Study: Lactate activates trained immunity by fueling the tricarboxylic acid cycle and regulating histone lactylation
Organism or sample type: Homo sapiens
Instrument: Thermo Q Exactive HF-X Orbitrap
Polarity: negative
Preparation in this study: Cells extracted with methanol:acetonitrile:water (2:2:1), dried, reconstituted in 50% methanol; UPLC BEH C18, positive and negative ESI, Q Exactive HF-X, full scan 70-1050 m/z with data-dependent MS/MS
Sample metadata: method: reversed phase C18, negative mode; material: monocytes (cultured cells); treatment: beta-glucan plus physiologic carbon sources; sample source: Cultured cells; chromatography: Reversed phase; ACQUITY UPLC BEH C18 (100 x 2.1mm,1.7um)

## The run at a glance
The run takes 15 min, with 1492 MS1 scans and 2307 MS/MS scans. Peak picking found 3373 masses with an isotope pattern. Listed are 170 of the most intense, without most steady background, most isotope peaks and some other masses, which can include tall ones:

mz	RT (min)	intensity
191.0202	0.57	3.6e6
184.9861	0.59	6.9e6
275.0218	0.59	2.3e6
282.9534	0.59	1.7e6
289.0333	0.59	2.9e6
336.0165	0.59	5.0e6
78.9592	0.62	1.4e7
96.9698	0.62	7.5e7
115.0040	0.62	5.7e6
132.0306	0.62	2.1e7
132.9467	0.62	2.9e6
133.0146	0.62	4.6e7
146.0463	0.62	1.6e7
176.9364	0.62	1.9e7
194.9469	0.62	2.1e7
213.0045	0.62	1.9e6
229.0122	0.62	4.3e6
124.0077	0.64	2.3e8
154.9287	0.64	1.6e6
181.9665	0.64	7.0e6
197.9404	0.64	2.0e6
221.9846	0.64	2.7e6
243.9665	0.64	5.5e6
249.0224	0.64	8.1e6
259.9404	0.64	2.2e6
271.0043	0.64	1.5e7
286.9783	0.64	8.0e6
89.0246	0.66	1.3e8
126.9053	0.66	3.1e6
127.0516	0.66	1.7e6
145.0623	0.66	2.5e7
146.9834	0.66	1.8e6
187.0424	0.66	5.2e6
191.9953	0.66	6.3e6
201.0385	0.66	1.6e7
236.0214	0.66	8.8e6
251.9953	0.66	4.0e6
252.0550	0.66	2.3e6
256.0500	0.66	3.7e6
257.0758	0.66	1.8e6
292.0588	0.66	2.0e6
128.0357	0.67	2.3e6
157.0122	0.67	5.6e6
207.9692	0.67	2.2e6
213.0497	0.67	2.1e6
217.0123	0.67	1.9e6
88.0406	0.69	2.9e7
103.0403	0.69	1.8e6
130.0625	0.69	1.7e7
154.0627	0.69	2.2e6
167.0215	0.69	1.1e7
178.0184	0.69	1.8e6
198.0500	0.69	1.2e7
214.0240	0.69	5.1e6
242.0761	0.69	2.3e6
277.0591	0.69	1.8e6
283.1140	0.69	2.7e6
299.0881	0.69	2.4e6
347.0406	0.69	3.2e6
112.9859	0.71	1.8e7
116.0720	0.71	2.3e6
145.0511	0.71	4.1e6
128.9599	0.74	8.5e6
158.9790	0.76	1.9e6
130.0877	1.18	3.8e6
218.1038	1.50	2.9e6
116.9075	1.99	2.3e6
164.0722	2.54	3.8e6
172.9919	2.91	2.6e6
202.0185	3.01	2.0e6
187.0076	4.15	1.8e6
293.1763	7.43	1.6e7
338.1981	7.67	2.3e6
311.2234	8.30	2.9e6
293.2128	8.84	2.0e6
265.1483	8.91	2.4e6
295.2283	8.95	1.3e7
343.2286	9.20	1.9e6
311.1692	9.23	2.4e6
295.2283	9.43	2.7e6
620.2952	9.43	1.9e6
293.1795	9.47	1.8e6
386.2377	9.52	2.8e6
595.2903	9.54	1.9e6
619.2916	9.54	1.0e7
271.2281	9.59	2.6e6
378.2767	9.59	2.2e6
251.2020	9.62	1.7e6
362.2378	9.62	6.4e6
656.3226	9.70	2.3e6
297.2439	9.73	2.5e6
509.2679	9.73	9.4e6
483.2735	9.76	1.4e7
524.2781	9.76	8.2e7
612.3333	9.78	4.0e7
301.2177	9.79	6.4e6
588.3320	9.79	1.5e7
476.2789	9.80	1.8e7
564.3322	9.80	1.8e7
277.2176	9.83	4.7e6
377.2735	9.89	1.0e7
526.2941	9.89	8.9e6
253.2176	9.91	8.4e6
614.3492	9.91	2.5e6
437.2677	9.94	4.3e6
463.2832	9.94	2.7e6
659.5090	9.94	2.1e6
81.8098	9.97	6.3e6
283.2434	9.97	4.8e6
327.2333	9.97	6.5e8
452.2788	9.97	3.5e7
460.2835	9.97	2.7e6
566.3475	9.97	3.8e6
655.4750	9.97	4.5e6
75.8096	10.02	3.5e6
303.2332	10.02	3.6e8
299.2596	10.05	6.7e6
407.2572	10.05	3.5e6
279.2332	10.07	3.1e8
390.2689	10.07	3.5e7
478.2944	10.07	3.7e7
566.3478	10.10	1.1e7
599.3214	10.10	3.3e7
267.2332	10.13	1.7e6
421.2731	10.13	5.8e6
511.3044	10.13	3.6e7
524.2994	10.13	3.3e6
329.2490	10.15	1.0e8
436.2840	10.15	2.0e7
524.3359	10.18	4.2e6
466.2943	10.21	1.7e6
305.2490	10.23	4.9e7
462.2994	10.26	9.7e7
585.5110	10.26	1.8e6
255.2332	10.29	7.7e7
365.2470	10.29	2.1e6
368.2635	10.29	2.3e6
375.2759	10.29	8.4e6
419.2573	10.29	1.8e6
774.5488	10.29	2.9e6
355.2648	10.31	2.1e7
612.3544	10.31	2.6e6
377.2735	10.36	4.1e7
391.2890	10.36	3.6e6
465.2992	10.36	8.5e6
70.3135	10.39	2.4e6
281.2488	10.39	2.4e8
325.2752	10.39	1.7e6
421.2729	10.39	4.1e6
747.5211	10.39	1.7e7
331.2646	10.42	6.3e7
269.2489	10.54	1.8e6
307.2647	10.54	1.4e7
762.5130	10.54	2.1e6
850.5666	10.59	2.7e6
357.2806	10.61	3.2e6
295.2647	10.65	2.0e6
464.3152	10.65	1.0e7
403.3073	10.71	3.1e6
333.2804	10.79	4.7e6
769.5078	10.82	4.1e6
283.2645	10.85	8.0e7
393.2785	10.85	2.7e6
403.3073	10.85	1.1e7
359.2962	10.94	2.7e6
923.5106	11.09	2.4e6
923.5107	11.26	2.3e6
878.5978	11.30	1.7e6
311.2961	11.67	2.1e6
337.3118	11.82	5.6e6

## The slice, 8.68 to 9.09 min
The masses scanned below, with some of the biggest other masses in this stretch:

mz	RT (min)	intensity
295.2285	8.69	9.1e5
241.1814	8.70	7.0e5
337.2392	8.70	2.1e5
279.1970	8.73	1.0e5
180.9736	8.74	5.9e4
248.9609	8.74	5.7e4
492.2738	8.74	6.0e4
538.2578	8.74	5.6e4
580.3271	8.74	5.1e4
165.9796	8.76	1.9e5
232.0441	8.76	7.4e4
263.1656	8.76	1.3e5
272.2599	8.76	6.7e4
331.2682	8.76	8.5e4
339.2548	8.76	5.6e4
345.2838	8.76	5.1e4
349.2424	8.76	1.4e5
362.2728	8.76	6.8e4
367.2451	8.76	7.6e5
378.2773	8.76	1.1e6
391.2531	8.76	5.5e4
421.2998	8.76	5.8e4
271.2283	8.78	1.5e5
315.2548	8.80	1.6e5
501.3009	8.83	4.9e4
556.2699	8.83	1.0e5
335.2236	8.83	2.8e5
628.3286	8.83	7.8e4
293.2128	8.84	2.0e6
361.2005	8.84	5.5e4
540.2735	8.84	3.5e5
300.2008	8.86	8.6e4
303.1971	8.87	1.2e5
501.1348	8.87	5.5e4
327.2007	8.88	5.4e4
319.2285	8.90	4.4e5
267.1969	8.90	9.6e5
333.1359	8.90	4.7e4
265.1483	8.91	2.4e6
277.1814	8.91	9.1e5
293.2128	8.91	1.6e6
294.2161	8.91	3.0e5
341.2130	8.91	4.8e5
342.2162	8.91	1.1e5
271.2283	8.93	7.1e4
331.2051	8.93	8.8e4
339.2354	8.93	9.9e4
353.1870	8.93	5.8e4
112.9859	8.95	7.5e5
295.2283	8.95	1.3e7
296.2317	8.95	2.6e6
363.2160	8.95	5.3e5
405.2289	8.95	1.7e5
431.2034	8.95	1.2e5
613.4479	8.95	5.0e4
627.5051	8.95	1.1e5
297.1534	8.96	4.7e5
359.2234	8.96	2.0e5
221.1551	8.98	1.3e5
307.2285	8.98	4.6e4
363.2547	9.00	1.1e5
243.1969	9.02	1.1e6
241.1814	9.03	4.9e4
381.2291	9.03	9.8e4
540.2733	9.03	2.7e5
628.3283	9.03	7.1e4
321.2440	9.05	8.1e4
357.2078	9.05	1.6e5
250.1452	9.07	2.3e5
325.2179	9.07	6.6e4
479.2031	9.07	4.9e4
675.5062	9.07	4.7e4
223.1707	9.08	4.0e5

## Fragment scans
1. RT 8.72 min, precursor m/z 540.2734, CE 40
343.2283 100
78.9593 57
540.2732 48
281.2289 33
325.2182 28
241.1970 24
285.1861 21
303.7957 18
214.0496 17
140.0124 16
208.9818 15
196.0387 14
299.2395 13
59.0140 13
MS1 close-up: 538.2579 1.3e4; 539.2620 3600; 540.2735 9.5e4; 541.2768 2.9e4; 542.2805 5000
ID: A weak lead: LPE 22:6;O, C27H44NO8P, [M-H]-. Confidence 0.55.
Peaks: m/z 540.2732 precursor; m/z 299.2395 C21H31O-; m/z 281.2289 C21H29-; m/z 241.1970 C18H25-; m/z 214.0496 C5H13NO6P-; m/z 196.0387 C5H11NO5P-; m/z 140.0124 C2H7NO4P-; m/z 78.9593 O3P-; m/z 59.0140 C2H3O2-

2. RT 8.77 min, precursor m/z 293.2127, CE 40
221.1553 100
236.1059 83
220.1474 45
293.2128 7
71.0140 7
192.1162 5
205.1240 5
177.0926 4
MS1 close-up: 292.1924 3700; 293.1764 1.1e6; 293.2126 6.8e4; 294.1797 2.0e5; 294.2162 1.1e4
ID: Ion C18H29O3-, likely [M-H]- of C18H30O3; structure open. Confidence 0.97.
Peaks: m/z 293.2128 precursor; m/z 221.1553 C14H21O2- loss of C4H8O; m/z 205.1240 C13H17O2- loss of C5H12O; m/z 71.0140 C3H3O2-

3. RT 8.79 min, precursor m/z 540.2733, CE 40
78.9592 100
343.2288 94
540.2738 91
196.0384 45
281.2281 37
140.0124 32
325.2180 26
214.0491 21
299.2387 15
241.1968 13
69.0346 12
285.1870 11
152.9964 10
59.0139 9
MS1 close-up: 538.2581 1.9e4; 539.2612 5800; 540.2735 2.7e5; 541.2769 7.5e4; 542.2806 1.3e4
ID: Ion formula C27H43NO8P-; adduct and structure open. Confidence 0.96. Likely class: Glycerophospholipids.
Peaks: m/z 540.2738 precursor; m/z 299.2387 C21H31O-; m/z 285.1870 C19H25O2-; m/z 241.1968 C18H25-; m/z 214.0491 C5H13NO6P-; m/z 196.0384 C5H11NO5P-; m/z 152.9964 C3H6O5P-; m/z 140.0124 C2H7NO4P-; m/z 78.9592 O3P-; m/z 69.0346 C4H5O-; m/z 59.0139 C2H3O2-

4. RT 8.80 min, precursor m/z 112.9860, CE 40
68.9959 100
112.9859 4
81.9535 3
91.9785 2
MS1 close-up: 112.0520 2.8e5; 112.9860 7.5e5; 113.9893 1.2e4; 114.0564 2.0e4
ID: Tentatively Trifluoroacetic acid, O=C(O)C(F)(F)F (C2HF3O2, [M-H]-). Confidence 0.55.
Peaks: m/z 112.9859 precursor; m/z 68.9959 CF3- loss of CO2
Possible structures for C2HF3O2 [M-H]- (probability): Trifluoroacetic acid, O=C(O)C(F)(F)F (0.55); 2,2-difluoro-2-hydroxyacetyl fluoride, O=C(F)C(O)(F)F (0.09); difluoromethyl carbonofluoridate, O=C(F)OC(F)F (0.04); other (0.32)

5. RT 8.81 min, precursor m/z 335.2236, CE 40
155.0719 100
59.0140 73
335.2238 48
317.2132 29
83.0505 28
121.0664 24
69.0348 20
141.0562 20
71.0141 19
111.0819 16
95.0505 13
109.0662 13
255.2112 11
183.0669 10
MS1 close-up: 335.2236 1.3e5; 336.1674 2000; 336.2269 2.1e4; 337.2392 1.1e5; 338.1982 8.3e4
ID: Ion formula C20H31O4-; adduct and structure open. Confidence 1.00. Likely class: Fatty Acyls.
Peaks: m/z 335.2238 precursor; m/z 317.2132 C20H29O3- loss of H2O; m/z 255.2112 C19H27- loss of CH4O4; m/z 183.0669 C9H11O4- loss of C11H20; m/z 155.0719 C8H11O3- loss of C12H20O; m/z 141.0562 C7H9O3- loss of C13H22O; m/z 121.0664 C8H9O-; m/z 111.0819 C7H11O-; m/z 109.0662 C7H9O-; m/z 95.0505 C6H7O-; m/z 83.0505 C5H7O-; m/z 71.0141 C3H3O2-; m/z 69.0348 C4H5O-; m/z 59.0140 C2H3O2-

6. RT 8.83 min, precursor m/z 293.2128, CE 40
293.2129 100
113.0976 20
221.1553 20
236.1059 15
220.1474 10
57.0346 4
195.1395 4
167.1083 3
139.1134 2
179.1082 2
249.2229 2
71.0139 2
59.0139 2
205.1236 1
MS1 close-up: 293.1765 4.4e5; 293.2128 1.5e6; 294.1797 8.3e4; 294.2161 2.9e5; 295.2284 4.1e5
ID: [M-H]- of FA 18:3;O, C18H30O3; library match, given at the level the spectrum supports. Class: fatty acid.
Peaks: m/z 293.2129 precursor; m/z 249.2229 C17H29O- loss of CO2; m/z 221.1553 C14H21O2- loss of C4H8O; m/z 205.1236 C13H17O2- loss of C5H12O; m/z 195.1395 C12H19O2- loss of C6H10O; m/z 179.1082 C11H15O2- loss of C7H14O; m/z 167.1083 C10H15O2- loss of C8H14O; m/z 139.1134 C9H15O- loss of C9H14O2; m/z 113.0976 C7H13O- loss of C11H16O2

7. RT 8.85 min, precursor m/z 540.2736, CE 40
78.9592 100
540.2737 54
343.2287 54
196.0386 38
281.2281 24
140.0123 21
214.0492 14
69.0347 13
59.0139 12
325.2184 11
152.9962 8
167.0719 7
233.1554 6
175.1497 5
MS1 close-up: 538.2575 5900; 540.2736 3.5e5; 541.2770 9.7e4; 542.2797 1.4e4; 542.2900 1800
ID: Ion formula C27H43NO8P-; adduct and structure open. Confidence 0.96. Likely class: Glycerophospholipids.
Peaks: m/z 540.2737 precursor; m/z 233.1554 C15H21O2-; m/z 214.0492 C5H13NO6P-; m/z 196.0386 C5H11NO5P-; m/z 175.1497 C13H19-; m/z 167.0719 C9H11O3-; m/z 152.9962 C3H6O5P-; m/z 140.0123 C2H7NO4P-; m/z 78.9592 O3P-; m/z 69.0347 C4H5O-; m/z 59.0139 C2H3O2-

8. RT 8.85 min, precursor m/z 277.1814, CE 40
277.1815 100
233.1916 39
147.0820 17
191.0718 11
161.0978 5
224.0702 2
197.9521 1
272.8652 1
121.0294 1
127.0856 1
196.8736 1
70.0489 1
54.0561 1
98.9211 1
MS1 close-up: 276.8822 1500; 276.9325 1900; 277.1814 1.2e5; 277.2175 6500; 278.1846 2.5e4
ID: Ion C17H25O3-, likely [M-H]- of C17H26O3; structure open. Confidence 0.99. Likely class: Benzene and substituted derivatives.
Peaks: m/z 277.1815 precursor; m/z 233.1916 C16H25O- loss of CO2; m/z 191.0718 C11H11O3- loss of C6H14; m/z 161.0978 C11H13O- loss of C6H12O2; m/z 147.0820 C10H11O- loss of C7H14O2

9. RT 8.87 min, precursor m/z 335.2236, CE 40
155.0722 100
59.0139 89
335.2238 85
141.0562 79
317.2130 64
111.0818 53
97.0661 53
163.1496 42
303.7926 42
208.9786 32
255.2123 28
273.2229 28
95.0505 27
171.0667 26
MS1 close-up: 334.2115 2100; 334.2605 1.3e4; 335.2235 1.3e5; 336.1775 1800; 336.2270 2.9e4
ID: Ion formula C20H31O4-; adduct and structure open. Confidence 1.00. Likely class: Fatty Acyls.
Peaks: m/z 335.2238 precursor; m/z 317.2130 C20H29O3- loss of H2O; m/z 273.2229 C19H29O- loss of CH2O3; m/z 255.2123 C19H27- loss of CH4O4; m/z 171.0667 C8H11O4- loss of C12H20; m/z 163.1496 C12H19- loss of C8H12O4; m/z 155.0722 C8H11O3- loss of C12H20O; m/z 141.0562 C7H9O3- loss of C13H22O; m/z 111.0818 C7H11O-; m/z 97.0661 C6H9O-; m/z 95.0505 C6H7O-; m/z 59.0139 C2H3O2-

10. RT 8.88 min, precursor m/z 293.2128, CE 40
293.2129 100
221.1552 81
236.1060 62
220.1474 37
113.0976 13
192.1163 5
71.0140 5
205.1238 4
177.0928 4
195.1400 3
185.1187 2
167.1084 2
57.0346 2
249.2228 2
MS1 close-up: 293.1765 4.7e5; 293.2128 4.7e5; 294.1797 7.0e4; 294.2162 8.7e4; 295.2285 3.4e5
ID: Ion C18H29O3-, likely [M-H]- of C18H30O3; structure open. Confidence 0.97. Likely class: Fatty Acyls.
Peaks: m/z 293.2129 precursor; m/z 221.1552 C14H21O2- loss of C4H8O; m/z 205.1238 C13H17O2- loss of C5H12O; m/z 177.0928 C11H13O2- loss of C7H16O; m/z 113.0976 C7H13O- loss of C11H16O2; m/z 71.0140 C3H3O2-

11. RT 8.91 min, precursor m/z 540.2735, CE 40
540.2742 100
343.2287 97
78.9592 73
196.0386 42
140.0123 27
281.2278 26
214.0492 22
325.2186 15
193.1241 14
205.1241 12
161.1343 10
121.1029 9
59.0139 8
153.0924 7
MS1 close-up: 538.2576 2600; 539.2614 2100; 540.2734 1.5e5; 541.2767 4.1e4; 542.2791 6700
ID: Ion formula C27H43NO8P-; adduct and structure open. Confidence 0.96.
Peaks: m/z 540.2742 precursor; m/z 214.0492 C5H13NO6P-; m/z 205.1241 C13H17O2-; m/z 196.0386 C5H11NO5P-; m/z 193.1241 C12H17O2-; m/z 161.1343 C12H17-; m/z 153.0924 C9H13O2-; m/z 140.0123 C2H7NO4P-; m/z 121.1029 C9H13-; m/z 78.9592 O3P-; m/z 59.0139 C2H3O2-

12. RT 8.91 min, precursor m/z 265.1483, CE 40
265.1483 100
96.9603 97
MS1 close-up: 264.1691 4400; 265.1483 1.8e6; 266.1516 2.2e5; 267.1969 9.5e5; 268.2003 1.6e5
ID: Dodecyl sulfate, CCCCCCCCCCCCOS(=O)(=O)O or a close isomer (C12H26O4S, [M-H]-). Confidence 0.91. Likely class: Organic sulfuric acids and derivatives.
Peaks: m/z 265.1483 precursor; m/z 96.9603 HO4S- loss of C12H24

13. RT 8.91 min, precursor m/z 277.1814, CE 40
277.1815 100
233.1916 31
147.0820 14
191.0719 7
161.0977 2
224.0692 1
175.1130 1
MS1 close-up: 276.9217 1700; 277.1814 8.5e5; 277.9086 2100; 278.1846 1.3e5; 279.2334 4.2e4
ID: Ion C17H25O3-, likely [M-H]- of C17H26O3; structure open. Confidence 1.00. Likely class: Benzene and substituted derivatives.
Peaks: m/z 277.1815 precursor; m/z 233.1916 C16H25O- loss of CO2; m/z 191.0719 C11H11O3- loss of C6H14; m/z 161.0977 C11H13O- loss of C6H12O2; m/z 147.0820 C10H11O- loss of C7H14O2

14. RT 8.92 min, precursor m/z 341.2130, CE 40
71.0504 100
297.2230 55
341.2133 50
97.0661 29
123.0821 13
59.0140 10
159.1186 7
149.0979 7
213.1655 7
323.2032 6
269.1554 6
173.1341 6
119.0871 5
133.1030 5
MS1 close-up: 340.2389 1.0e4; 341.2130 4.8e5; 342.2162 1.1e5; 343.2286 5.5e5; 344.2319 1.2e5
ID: Ion C22H29O3-, likely [M-H]- of C22H30O3; structure open. Confidence 0.98. Likely class: Fatty Acyls.
Peaks: m/z 341.2133 precursor; m/z 323.2032 C22H27O2- loss of H2O; m/z 297.2230 C21H29O- loss of CO2; m/z 269.1554 C18H21O2- loss of C4H8O; m/z 213.1655 C16H21- loss of C6H8O3; m/z 173.1341 C13H17- loss of C9H12O3; m/z 159.1186 C12H15- loss of C10H14O3; m/z 149.0979 C10H13O- loss of C12H16O2; m/z 133.1030 C10H13-; m/z 123.0821 C8H11O-; m/z 119.0871 C9H11-; m/z 97.0661 C6H9O-; m/z 71.0504 C4H7O-; m/z 59.0140 C2H3O2-

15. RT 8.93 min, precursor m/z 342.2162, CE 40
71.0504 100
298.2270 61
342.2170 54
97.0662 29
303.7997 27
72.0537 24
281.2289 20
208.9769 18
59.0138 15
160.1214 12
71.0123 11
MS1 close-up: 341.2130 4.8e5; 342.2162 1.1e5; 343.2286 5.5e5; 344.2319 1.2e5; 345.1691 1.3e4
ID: Ion C22H29O3-, likely [M-H]- of C22H30O3; structure open. Confidence 0.93. Likely class: Fatty Acyls. The selected precursor is its M+1 isotope peak.

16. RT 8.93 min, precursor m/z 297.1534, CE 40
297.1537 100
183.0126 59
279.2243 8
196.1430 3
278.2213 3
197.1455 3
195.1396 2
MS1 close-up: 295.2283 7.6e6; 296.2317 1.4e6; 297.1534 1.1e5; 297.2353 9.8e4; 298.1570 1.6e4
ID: Ion C16H25O3S-, likely [M-H]- of C16H26O3S; structure open. Confidence 0.99. Likely class: Benzene and substituted derivatives.
Peaks: m/z 297.1537 precursor; m/z 183.0126 C8H7O3S- loss of C8H18
Possible structures for C16H26O3S [M-H]- (probability): 4-decylbenzenesulfonic acid, CCCCCCCCCCc1ccc(S(=O)(=O)O)cc1 (0.07); 4-decan-3-ylbenzenesulfonic acid, CCCCCCCC(CC)c1ccc(S(=O)(=O)O)cc1 (0.05); C10-LAS, CCCCCCC(CCC)c1ccc(S(=O)(=O)O)cc1 (0.04); other (0.84)

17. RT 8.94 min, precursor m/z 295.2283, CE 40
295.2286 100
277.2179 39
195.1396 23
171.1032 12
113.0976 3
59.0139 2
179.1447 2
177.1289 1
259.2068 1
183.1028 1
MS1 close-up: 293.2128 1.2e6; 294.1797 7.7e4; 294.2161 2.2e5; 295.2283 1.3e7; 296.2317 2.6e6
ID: Ion formula C18H31O3-; adduct and structure open. Confidence 1.00. Likely class: Fatty Acyls.
Peaks: m/z 295.2286 precursor; m/z 277.2179 C18H29O2- loss of H2O; m/z 195.1396 C12H19O2- loss of C6H12O; m/z 179.1447 C12H19O- loss of C6H12O2; m/z 171.1032 C9H15O3- loss of C9H16; m/z 113.0976 C7H13O- loss of C11H18O2; m/z 59.0139 C2H3O2-

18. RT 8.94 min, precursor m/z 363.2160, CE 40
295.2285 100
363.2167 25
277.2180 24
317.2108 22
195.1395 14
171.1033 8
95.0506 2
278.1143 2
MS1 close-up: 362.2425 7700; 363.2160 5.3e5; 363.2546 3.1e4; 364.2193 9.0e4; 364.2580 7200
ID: Comes out with scan 17, and together they fit one molecule, C18H32O3, as [M-H]- there and [M-H+HCOONa]- here. The ion is then C19H32NaO5-.
Peaks: m/z 363.2167 precursor; m/z 317.2108 C18H30NaO3- loss of CH2O2; m/z 195.1395 C12H19O2- loss of C7H13NaO3; m/z 171.1033 C9H15O3- loss of C10H17NaO2

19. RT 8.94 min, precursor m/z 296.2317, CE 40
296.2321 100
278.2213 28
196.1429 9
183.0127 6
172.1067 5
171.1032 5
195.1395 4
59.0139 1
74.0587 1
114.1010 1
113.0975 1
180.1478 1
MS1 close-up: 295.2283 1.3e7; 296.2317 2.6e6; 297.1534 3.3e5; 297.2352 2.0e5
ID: Best ion formula, uncertain: C18H31O3-. The selected precursor is its M+1 isotope peak.

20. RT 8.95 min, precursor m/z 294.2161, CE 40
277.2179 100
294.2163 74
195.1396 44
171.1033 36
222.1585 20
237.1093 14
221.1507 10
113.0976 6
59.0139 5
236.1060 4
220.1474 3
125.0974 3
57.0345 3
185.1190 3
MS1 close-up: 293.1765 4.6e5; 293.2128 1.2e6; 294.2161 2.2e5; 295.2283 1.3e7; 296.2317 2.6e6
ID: Best ion formula, uncertain: C18H29O3-. The selected precursor is its M+1 isotope peak.

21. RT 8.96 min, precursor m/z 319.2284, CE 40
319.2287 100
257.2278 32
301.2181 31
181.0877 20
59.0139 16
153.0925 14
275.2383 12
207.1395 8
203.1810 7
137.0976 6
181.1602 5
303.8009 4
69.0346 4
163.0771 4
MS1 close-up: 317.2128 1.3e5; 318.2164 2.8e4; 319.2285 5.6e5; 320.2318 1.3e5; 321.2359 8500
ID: Ion formula C20H31O3-; adduct and structure open. Confidence 1.00. Likely class: Fatty Acyls.
Peaks: m/z 319.2287 precursor; m/z 301.2181 C20H29O2- loss of H2O; m/z 275.2383 C19H31O- loss of CO2; m/z 257.2278 C19H29- loss of CH2O3; m/z 207.1395 C13H19O2- loss of C7H12O; m/z 203.1810 C15H23- loss of C5H8O3; m/z 181.1602 C12H21O- loss of C8H10O2; m/z 181.0877 C10H13O3- loss of C10H18; m/z 163.0771 C10H11O2- loss of C10H20O; m/z 153.0925 C9H13O2- loss of C11H18O; m/z 137.0976 C9H13O- loss of C11H18O2; m/z 69.0346 C4H5O-; m/z 59.0139 C2H3O2-

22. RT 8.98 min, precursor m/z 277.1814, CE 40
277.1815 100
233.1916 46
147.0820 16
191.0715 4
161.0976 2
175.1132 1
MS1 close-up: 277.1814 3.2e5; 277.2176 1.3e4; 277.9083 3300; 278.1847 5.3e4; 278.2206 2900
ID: Ion C17H25O3-, likely [M-H]- of C17H26O3; structure open. Confidence 1.00. Likely class: Benzene and substituted derivatives.
Peaks: m/z 277.1815 precursor; m/z 233.1916 C16H25O- loss of CO2; m/z 191.0715 C11H11O3- loss of C6H14; m/z 147.0820 C10H11O- loss of C7H14O2

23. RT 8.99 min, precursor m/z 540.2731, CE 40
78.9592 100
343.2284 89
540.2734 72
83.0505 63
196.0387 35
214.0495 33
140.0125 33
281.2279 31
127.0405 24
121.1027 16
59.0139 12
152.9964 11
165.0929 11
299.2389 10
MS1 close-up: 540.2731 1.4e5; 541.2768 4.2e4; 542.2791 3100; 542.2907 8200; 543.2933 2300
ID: Ion formula C27H43NO8P-; adduct and structure open. Confidence 0.96. Likely class: Glycerophospholipids.
Peaks: m/z 540.2734 precursor; m/z 299.2389 C21H31O-; m/z 214.0495 C5H13NO6P-; m/z 196.0387 C5H11NO5P-; m/z 165.0929 C10H13O2-; m/z 152.9964 C3H6O5P-; m/z 140.0125 C2H7NO4P-; m/z 127.0405 C6H7O3-; m/z 121.1027 C9H13-; m/z 83.0505 C5H7O-; m/z 78.9592 O3P-; m/z 59.0139 C2H3O2-

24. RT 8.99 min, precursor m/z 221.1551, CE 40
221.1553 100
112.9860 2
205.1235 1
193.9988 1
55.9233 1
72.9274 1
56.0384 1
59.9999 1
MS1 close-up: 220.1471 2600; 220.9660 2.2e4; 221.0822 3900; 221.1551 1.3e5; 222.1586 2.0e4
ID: Best ion formula, uncertain: C14H21O2-. Possibly formed in the source.

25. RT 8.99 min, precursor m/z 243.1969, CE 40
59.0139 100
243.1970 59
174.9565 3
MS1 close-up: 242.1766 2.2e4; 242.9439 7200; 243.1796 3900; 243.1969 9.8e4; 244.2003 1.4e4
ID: Ion formula C14H27O3-; adduct and structure open. Confidence 1.00.
Peaks: m/z 243.1970 precursor; m/z 59.0139 C2H3O2- loss of C12H24O

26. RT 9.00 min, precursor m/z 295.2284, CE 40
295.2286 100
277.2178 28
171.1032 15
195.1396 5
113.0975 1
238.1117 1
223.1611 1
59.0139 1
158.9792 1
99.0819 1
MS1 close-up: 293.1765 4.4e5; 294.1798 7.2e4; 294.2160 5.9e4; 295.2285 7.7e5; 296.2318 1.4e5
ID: Ion formula C18H31O3-; adduct and structure open. Confidence 1.00. Likely class: Fatty Acyls. Possibly formed in the source.
Peaks: m/z 295.2286 precursor; m/z 277.2178 C18H29O2- loss of H2O; m/z 195.1396 C12H19O2- loss of C6H12O; m/z 171.1032 C9H15O3- loss of C9H16; m/z 113.0975 C7H13O- loss of C11H18O2

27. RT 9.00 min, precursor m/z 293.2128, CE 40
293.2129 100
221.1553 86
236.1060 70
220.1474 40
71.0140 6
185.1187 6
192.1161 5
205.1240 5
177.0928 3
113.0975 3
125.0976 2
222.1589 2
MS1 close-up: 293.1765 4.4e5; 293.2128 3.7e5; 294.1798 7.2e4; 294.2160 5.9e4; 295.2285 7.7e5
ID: Ion C18H29O3-, likely [M-H]- of C18H30O3; structure open. Confidence 0.95.
Peaks: m/z 293.2129 precursor; m/z 221.1553 C14H21O2- loss of C4H8O; m/z 205.1240 C13H17O2- loss of C5H12O; m/z 185.1187 C10H17O3- loss of C8H12; m/z 71.0140 C3H3O2-

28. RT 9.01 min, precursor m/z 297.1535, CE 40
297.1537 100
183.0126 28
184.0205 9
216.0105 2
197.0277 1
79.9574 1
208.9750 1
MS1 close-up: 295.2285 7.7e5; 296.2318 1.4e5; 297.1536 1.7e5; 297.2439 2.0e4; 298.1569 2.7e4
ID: Ion C16H25O3S-, likely [M-H]- of C16H26O3S; structure open. Confidence 0.98. Likely class: Benzene and substituted derivatives.
Peaks: m/z 297.1537 precursor; m/z 183.0126 C8H7O3S- loss of C8H18
Possible structures for C16H26O3S [M-H]- (probability): 4-decan-3-ylbenzenesulfonic acid, CCCCCCCC(CC)c1ccc(S(=O)(=O)O)cc1 (0.19); 4-decan-2-ylbenzenesulfonic acid, CCCCCCCCC(C)c1ccc(S(=O)(=O)O)cc1 (0.07); 4-decylbenzenesulfonic acid, CCCCCCCCCCc1ccc(S(=O)(=O)O)cc1 (0.05); 4-decan-5-ylbenzenesulfonic acid, CCCCCC(CCCC)c1ccc(S(=O)(=O)O)cc1 (0.04); C10-LAS, CCCCCCC(CCC)c1ccc(S(=O)(=O)O)cc1 (0.04); other (0.61)

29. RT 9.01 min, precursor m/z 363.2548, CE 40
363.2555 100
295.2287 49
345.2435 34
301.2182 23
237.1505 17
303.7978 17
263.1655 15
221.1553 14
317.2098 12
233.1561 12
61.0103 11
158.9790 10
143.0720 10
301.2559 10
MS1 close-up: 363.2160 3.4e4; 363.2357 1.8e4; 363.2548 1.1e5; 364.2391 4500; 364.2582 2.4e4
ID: Likely Ciprostene (calcium salt), CCCCCC(O)C=CC1C(O)CC2(C)CC(=CCCCC(=O)O)CC12 or a close isomer (C22H36O4, [M-H]-). Confidence 0.83.
Peaks: m/z 363.2555 precursor; m/z 345.2435 C22H33O3- loss of H2O; m/z 301.2559 C21H33O- loss of CH2O3; m/z 301.2182 C20H29O2- loss of C2H6O2; m/z 295.2287 C18H31O3- loss of C4H4O; m/z 263.1655 C16H23O3- loss of C6H12O; m/z 237.1505 C14H21O3- loss of C8H14O; m/z 233.1561 C15H21O2- loss of C7H14O2; m/z 221.1553 C14H21O2- loss of C8H14O2; m/z 143.0720 C7H11O3-
Possible structures for C22H36O4 [M-H]- (probability): Ciprostene (calcium salt), CCCCCC(O)C=CC1C(O)CC2(C)CC(=CCCCC(=O)O)CC12 (0.48); CCCCCC(O)CC=CC1CC(O)C2CC(=CCCCC(=O)O)CC12 (0.09); CCCCCC(O)C=CC1C2CC(C)(CO2)C1CC=CCCCC(=O)O (0.07); CCCCCC(O)C=CC1C(O)CC2C=C(CCCCC(=O)O)CCC21 (0.05); other (0.31)

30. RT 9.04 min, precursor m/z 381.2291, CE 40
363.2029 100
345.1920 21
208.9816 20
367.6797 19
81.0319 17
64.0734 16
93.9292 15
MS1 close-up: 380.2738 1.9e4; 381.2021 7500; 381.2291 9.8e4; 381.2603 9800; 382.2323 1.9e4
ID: Best ion formula, uncertain: C21H33O6-. Another ion of the same compound would help confirm this. Much of the strong signal is not assigned to this ion.

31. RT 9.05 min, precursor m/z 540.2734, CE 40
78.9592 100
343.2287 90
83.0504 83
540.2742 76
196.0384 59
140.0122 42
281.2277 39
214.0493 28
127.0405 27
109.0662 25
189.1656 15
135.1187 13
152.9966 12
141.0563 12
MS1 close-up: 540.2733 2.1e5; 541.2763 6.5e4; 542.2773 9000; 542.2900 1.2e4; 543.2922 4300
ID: Ion formula C27H43NO8P-; adduct and structure open. Confidence 0.96. Likely class: Glycerophospholipids.
Peaks: m/z 540.2742 precursor; m/z 214.0493 C5H13NO6P-; m/z 196.0384 C5H11NO5P-; m/z 189.1656 C14H21-; m/z 152.9966 C3H6O5P-; m/z 141.0563 C7H9O3-; m/z 140.0122 C2H7NO4P-; m/z 135.1187 C10H15-; m/z 127.0405 C6H7O3-; m/z 109.0662 C7H9O-; m/z 83.0504 C5H7O-; m/z 78.9592 O3P-

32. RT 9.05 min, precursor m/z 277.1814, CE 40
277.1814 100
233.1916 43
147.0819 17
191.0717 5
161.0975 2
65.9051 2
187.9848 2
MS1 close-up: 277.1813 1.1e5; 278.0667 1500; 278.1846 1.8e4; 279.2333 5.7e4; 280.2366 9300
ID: Ion C17H25O3-, likely [M-H]- of C17H26O3; structure open. Confidence 1.00. Likely class: Benzene and substituted derivatives.
Peaks: m/z 277.1814 precursor; m/z 233.1916 C16H25O- loss of CO2; m/z 191.0717 C11H11O3- loss of C6H14; m/z 161.0975 C11H13O- loss of C6H12O2; m/z 147.0819 C10H11O- loss of C7H14O2

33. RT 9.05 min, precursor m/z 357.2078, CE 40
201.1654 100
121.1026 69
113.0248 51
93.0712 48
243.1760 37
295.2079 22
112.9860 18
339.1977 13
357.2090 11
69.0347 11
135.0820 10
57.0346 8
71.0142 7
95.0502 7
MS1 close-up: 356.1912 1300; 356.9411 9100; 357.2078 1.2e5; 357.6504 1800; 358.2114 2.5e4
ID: Ion C22H29O4-, likely [M-H]- of C22H30O4; structure open. Confidence 0.99.
Peaks: m/z 357.2090 precursor; m/z 339.1977 C22H27O3- loss of H2O; m/z 295.2079 C21H27O- loss of CH2O3; m/z 243.1760 C17H23O- loss of C5H6O3; m/z 201.1654 C15H21- loss of C7H8O4; m/z 135.0820 C9H11O-; m/z 121.1026 C9H13-; m/z 113.0248 C5H5O3-; m/z 95.0502 C6H7O-; m/z 93.0712 C7H9-; m/z 71.0142 C3H3O2-; m/z 69.0347 C4H5O-; m/z 57.0346 C3H5O-

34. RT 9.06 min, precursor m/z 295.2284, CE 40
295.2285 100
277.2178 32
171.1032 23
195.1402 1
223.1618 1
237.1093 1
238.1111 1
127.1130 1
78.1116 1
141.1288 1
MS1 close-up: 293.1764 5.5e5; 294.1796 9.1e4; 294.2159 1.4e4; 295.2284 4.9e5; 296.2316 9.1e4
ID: Ion formula C18H31O3-; adduct and structure open. Confidence 1.00. Likely class: Fatty Acyls. Possibly formed in the source.
Peaks: m/z 295.2285 precursor; m/z 277.2178 C18H29O2- loss of H2O; m/z 195.1402 C12H19O2- loss of C6H12O; m/z 171.1032 C9H15O3- loss of C9H16

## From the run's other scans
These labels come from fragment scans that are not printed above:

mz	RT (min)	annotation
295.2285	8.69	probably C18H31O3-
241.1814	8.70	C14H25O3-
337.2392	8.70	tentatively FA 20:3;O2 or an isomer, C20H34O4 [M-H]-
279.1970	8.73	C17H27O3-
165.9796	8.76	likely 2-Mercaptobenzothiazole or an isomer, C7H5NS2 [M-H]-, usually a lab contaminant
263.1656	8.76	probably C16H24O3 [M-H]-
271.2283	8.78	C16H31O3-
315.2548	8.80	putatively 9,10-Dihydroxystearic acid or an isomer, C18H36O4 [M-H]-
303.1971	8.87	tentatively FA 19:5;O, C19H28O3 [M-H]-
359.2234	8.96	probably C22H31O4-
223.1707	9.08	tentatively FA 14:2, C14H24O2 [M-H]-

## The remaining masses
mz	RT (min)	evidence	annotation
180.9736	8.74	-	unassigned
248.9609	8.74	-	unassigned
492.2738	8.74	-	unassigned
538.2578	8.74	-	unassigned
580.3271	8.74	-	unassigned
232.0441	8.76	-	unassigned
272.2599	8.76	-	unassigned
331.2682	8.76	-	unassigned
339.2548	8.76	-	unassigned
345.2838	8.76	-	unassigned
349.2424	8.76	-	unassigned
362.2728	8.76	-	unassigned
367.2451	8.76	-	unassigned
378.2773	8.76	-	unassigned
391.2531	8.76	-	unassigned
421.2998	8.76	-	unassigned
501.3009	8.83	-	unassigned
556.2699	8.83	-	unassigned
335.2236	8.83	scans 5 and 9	C20H31O4-
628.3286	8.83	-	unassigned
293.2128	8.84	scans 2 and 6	putatively FA 18:3;O, C18H30O3 [M-H]-
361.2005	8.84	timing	probably [M-H+HCOONa]- of the molecule that gives 293.2128 (putatively FA 18:3;O)
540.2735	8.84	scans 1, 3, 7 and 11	tentatively LPE 22:6;O, C27H44NO8P [M-H]-
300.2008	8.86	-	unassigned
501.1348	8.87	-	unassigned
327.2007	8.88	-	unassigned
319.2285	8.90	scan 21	C20H31O3-
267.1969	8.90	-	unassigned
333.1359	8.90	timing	probably [M-H+HCOONa]- of the molecule that gives 265.1483 (Dodecyl sulfate or an isomer), usually a lab contaminant
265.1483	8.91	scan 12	Dodecyl sulfate or an isomer, C12H26O4S [M-H]-, usually a lab contaminant
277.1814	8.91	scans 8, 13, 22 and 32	probably C17H26O3 [M-H]-
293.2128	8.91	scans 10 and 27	probably C18H30O3 [M-H]-
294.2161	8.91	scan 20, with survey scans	probably an isotope peak of 293.2128
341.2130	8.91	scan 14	probably C22H30O3 [M-H]-
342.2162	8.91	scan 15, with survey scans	probably an isotope peak of 341.2130
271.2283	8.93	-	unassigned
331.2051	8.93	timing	probably [M+Cl]- of the molecule that gives 295.2283 (C18H32O3)
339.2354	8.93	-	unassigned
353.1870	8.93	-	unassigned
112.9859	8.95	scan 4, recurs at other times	tentatively Trifluoroacetic acid, C2HF3O2 [M-H]-, usually a lab contaminant (perhaps background, or a peak's tail)
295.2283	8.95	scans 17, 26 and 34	C18H31O3-, which with 331.2051, 363.2160 and 613.4479 fits [M-H]- of C18H32O3
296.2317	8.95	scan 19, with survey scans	probably an isotope peak of 295.2283
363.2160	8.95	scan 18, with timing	probably [M-H+HCOONa]- of the molecule that gives 295.2283 (C18H32O3)
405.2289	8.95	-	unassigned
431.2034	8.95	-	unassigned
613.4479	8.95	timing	probably [2M+Na-2H]- of the molecule that gives 295.2283 (C18H32O3)
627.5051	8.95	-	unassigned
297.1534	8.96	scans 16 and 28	probably C16H26O3S [M-H]-
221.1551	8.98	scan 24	tentatively C14H21O2-
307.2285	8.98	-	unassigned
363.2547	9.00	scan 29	likely Ciprostene (calcium salt) or an isomer, C22H36O4 [M-H]-
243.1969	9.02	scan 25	C14H27O3-
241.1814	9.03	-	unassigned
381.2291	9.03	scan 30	tentatively C21H33O6- (the spectrum may be mixed)
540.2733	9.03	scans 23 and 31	C27H43NO8P-
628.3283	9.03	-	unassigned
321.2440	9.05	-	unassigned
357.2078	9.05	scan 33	probably C22H30O4 [M-H]-
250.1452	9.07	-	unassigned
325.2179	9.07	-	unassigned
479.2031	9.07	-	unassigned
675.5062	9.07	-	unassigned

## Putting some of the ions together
- At 8.84 min, 2 masses probably come from one molecule, putatively FA 18:3;O (C18H30O3): 293.2128 [M-H]- and 361.2005 [M-H+HCOONa]-.
- At 8.91 min, 2 masses probably come from one molecule, Dodecyl sulfate or an isomer (C12H26O4S), usually a lab contaminant: 265.1483 [M-H]- and 333.1359 [M-H+HCOONa]-.
- At 8.95 min, 4 masses probably come from one molecule, C18H32O3: 295.2283 [M-H]-, 331.2051 [M+Cl]-, 363.2160 [M-H+HCOONa]- and 613.4479 [2M+Na-2H]-.